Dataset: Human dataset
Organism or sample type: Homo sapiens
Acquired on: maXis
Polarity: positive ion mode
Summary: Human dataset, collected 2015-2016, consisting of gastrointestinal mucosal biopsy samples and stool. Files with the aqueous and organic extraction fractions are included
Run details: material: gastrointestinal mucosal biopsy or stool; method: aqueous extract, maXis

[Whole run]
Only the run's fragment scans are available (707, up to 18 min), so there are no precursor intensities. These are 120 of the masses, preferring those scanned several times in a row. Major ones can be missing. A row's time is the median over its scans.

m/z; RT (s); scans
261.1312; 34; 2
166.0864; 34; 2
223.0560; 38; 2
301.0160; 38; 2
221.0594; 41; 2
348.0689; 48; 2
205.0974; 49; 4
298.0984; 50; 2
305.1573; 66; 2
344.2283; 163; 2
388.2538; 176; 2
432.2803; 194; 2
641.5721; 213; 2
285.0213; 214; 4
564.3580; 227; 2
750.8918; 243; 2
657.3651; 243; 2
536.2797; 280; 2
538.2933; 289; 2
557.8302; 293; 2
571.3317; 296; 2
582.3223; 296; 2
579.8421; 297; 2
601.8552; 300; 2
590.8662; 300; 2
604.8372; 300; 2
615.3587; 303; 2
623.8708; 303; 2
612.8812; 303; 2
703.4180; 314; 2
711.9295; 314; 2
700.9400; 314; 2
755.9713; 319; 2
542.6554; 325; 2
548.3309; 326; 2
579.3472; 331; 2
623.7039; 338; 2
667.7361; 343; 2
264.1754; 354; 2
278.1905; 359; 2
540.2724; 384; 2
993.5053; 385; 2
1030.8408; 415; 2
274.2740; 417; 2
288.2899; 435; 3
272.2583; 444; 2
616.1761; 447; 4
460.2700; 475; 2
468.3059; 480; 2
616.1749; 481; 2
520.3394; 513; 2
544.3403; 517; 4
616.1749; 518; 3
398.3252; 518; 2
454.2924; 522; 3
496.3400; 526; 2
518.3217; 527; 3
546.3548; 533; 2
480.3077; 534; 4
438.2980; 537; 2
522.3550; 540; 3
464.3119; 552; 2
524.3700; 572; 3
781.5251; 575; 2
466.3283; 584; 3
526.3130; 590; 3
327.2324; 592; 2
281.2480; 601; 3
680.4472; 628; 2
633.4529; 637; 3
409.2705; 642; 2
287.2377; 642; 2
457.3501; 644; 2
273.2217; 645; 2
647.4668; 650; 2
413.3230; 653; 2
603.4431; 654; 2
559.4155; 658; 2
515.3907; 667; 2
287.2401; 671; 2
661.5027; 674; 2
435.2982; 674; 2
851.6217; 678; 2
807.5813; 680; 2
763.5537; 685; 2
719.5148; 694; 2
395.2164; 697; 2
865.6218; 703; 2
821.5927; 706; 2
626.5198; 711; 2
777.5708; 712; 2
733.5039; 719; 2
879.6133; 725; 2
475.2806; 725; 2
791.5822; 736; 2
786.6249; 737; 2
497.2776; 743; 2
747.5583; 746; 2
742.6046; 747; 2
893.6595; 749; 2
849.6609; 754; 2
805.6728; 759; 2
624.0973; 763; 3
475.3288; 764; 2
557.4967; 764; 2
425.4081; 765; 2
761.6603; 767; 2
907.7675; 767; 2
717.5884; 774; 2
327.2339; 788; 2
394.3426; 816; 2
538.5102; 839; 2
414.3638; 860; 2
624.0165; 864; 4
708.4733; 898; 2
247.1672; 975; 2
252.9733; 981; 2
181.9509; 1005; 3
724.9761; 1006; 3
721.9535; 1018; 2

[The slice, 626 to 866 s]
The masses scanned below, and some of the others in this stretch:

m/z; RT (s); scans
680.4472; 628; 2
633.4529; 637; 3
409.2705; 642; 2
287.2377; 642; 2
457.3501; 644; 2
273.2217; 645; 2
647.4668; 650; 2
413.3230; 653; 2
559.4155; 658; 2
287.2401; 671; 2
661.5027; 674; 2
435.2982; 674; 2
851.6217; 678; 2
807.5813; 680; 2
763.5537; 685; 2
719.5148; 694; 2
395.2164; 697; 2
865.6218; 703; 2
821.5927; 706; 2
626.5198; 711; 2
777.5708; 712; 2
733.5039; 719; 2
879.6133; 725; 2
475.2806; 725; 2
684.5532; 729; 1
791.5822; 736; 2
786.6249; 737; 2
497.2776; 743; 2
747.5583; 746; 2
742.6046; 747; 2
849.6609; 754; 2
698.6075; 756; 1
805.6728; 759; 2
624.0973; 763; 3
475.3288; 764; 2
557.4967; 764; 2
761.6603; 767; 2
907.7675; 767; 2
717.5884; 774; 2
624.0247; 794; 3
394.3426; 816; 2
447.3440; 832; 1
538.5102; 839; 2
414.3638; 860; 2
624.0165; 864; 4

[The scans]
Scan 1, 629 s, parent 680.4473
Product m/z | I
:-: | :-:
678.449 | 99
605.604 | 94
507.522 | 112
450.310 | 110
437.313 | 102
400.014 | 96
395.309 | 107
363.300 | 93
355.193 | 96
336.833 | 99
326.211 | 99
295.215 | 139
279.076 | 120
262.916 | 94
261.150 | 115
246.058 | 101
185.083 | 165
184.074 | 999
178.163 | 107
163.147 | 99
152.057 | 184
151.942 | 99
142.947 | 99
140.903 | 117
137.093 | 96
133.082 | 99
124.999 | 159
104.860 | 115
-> Ion formula probably C34H67NO10P+. Estimated probability 0.53. Likely class: Glycerophospholipids.
Peak assignments: m/z 124.999 C2H6O4P+; m/z 163.147 C12H19+; m/z 279.076 C14H16O4P+; m/z 363.300 C20H44O3P+

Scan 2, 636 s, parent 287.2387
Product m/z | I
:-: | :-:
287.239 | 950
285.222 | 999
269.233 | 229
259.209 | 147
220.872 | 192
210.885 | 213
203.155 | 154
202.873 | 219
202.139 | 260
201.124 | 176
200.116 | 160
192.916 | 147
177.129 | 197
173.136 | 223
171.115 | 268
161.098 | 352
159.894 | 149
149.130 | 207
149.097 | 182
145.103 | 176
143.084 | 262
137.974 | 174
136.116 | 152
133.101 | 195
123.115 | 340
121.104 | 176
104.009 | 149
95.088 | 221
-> Composition C20H31O+; not identified further. This scan alone may not settle the call. Some main peaks are unassigned, so the spectrum may be mixed.

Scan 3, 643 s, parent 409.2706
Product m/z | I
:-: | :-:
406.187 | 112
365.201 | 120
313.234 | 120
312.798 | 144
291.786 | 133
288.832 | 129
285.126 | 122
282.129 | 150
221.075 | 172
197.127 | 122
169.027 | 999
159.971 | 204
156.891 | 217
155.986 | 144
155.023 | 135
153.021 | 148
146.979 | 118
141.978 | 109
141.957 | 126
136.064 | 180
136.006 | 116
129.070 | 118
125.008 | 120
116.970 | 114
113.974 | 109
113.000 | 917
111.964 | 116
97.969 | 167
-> By mass alone: 129.070 C10H9+. No formula scored well. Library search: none.

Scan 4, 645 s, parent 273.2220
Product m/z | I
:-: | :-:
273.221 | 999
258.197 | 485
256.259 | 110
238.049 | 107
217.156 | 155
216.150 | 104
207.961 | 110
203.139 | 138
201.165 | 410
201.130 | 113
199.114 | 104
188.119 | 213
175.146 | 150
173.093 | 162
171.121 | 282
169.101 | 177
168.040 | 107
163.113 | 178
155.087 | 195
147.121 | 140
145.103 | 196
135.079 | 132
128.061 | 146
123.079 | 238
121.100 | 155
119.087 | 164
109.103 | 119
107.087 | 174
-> Ion formula probably C19H29O+.

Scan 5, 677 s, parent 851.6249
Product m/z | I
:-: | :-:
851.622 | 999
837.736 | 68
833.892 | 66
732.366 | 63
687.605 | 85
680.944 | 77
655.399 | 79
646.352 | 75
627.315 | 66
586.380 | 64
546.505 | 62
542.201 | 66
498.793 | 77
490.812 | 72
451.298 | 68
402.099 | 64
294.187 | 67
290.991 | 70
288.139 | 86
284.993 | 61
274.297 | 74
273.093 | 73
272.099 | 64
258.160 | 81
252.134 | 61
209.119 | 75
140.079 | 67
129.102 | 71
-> Ion formula probably C48H88N2O8P+. Another ion of the same compound would help confirm this.

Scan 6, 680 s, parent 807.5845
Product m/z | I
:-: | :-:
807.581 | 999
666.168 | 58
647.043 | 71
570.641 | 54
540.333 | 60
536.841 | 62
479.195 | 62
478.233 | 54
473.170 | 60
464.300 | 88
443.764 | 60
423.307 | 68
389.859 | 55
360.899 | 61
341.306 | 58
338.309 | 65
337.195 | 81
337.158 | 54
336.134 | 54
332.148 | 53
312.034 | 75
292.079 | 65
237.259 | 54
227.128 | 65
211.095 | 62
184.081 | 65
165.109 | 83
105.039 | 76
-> Composition C45H85NaO8P+; not identified further. Another ion of the same compound would help confirm this.

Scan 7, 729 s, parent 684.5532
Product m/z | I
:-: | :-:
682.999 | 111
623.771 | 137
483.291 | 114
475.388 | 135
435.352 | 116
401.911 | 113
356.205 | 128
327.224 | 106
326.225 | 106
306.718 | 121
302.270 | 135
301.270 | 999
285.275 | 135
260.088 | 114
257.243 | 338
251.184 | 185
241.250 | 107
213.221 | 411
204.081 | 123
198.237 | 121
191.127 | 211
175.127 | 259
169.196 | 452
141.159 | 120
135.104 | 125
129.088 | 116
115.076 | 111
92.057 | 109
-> By mass alone: 169.196 C12H25+, 115.076 C6H11O2+. Formula candidates: C38H74N3O7+, score 0.10. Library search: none.

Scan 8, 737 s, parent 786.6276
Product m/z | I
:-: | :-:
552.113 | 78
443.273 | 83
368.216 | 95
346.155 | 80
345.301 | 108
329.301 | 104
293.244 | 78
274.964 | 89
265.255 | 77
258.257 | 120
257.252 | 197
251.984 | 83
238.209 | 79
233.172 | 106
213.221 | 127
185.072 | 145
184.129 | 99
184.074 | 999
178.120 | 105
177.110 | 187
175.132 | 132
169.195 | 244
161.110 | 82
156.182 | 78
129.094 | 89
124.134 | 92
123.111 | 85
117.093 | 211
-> By mass alone: 169.195 C12H25+. No formula scored well. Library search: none.

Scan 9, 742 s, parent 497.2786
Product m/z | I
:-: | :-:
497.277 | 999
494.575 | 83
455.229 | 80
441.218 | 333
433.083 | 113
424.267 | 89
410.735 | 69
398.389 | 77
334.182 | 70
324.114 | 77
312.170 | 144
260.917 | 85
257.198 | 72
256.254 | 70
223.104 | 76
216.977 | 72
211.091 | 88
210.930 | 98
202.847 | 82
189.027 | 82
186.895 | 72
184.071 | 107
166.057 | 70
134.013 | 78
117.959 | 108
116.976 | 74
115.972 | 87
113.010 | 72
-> Neutral losses: C3H6 to 455.229, C4H8 to 441.218. No formula scored well. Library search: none.

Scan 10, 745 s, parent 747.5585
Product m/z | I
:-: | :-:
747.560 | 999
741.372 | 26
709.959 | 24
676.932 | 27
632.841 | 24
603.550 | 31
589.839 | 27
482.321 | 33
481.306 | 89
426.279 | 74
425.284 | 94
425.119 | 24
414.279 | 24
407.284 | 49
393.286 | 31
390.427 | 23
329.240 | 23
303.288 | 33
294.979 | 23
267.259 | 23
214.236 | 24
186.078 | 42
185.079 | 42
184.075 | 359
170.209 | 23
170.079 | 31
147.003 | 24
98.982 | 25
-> Ion formula probably C40H80N2O8P+.
Peak assignments: m/z 170.079 C8H12NO3+; m/z 184.075 C12H10NO+; m/z 303.288 C18H39O3+; m/z 481.306 C22H46N2O7P+; m/z 482.321 C23H49NO7P+; m/z 747.560 C40H80N2O8P+ (precursor)

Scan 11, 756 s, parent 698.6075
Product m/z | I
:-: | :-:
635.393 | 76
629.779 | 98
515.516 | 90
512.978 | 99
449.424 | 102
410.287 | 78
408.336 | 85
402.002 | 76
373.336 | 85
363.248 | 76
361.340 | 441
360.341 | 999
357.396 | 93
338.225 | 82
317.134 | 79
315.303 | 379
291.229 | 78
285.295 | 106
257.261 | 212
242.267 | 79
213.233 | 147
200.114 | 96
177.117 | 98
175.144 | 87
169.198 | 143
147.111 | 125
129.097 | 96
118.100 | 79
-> By mass alone: 147.111 C6H15N2O2+. No formula scored well. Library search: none.

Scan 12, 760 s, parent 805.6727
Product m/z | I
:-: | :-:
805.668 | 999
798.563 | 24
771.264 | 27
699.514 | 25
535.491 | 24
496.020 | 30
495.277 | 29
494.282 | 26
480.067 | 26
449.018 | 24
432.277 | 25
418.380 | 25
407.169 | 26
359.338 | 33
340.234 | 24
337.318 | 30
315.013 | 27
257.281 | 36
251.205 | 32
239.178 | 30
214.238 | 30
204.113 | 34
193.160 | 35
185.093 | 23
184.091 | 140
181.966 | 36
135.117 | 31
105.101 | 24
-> By mass alone: 135.117 C10H15+, 105.101 C4H13N2O+. No formula scored well. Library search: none.

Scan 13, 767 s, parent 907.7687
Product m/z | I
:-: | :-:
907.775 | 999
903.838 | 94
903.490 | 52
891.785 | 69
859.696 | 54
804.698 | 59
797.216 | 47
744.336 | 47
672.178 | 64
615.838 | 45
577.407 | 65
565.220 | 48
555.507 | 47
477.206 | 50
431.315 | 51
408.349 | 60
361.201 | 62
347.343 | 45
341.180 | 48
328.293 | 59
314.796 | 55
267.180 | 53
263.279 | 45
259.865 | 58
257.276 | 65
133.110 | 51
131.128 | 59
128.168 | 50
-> Ion formula probably C57H104NaO6+.

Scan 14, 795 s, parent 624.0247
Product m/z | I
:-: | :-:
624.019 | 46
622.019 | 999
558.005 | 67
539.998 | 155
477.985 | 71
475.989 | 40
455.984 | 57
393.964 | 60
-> Reads as inorganic or metal-containing ion. This scan alone may not settle the call. Estimated probability 0.68.

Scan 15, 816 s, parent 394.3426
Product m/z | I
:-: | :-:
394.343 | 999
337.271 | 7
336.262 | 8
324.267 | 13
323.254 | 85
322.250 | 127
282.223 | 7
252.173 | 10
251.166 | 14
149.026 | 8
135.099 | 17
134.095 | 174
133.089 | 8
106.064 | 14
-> [M+H]+ of C28H43N; best candidate, uncertain: DODPA, CC(C)(C)CC(C)(C)c1ccc(Nc2ccc(C(C)(C)CC(C)(C)C)cc2)cc1. Estimated probability 0.55. Likely class: Benzene and substituted derivatives.
Ranked candidates for C28H43N [M+H]+: DODPA, CC(C)(C)CC(C)(C)c1ccc(Nc2ccc(C(C)(C)CC(C)(C)C)cc2)cc1: 0.55; CCCCCC(C)(C)c1ccc(Nc2ccc(C(C)(C)CCCCC)cc2)cc1: 0.12; CCC(C)(C)C(C)(C)c1ccc(Nc2ccc(C(C)(C)C(C)(C)CC)cc2)cc1: 0.04; something else: 0.29
Peak assignments: m/z 106.064 C7H8N+; m/z 134.095 C9H12N+; m/z 252.173 C18H22N+; m/z 282.223 C20H28N+; m/z 322.250 C23H32N+ loss of C5H12; m/z 324.267 C23H34N+ loss of C5H10; m/z 394.343 C28H44N+ (precursor)

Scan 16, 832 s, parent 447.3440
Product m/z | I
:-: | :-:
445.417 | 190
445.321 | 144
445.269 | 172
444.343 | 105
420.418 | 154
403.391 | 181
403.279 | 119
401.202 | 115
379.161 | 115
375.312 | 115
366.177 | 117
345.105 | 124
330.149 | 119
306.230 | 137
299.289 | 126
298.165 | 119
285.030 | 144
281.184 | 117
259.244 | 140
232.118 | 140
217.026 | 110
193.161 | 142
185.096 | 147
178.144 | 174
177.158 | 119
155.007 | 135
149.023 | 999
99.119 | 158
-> Ion formula probably C28H47O4+. Some main peaks are unassigned, so the spectrum may be mixed.

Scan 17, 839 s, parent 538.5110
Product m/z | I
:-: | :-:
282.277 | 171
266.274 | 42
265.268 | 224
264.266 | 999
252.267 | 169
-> Formula candidates: C36H64N3+, score 0.10. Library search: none.

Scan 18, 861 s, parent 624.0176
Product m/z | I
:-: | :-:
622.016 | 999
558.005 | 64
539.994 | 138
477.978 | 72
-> Reads as inorganic or metal-containing ion. Estimated probability 0.80.

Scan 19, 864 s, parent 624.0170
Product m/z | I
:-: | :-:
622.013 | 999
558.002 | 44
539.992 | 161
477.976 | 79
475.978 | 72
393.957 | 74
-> Reads as inorganic or metal-containing ion. Estimated probability 0.80.

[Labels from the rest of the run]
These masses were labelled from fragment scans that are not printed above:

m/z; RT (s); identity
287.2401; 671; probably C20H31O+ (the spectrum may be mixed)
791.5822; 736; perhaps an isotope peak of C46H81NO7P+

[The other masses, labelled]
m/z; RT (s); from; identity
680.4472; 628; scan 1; tentatively C34H67NO10P+
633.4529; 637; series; likely a PEG-type polymer or detergent, one of a series 44.026 Da apart in neutral mass
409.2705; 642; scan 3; not assigned
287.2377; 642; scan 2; probably C20H31O+ (the spectrum may be mixed)
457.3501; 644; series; likely a PEG-type polymer or detergent, one of a series 44.026 Da apart in neutral mass
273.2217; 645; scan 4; tentatively C19H29O+
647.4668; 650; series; likely a PEG-type polymer or detergent, one of a series 44.026 Da apart in neutral mass
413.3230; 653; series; likely a PEG-type polymer or detergent, one of a series 44.026 Da apart in neutral mass
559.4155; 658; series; likely a PEG-type polymer or detergent, one of a series 44.026 Da apart in neutral mass
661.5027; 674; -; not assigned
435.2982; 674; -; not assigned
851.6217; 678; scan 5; tentatively C48H88N2O8P+
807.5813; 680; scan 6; probably C45H85NaO8P+
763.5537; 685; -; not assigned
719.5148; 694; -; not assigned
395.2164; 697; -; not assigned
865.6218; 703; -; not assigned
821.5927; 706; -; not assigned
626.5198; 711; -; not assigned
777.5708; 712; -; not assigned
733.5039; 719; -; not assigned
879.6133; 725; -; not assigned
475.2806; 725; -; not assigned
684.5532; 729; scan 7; not assigned
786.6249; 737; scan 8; not assigned
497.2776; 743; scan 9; not assigned
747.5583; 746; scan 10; tentatively C40H80N2O8P+
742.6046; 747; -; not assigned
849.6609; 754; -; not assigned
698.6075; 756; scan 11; not assigned
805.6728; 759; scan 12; not assigned
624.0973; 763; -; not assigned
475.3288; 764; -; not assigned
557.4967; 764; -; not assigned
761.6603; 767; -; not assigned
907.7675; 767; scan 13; tentatively C57H104NaO6+
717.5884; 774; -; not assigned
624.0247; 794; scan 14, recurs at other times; probably an inorganic or metal-containing ion (perhaps background, or a peak's tail)
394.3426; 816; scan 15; tentatively DODPA, C28H43N [M+H]+, usually a lab contaminant
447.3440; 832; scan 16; tentatively C28H47O4+ (the spectrum may be mixed)
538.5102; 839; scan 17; not assigned
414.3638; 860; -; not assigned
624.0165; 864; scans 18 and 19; probably an inorganic or metal-containing ion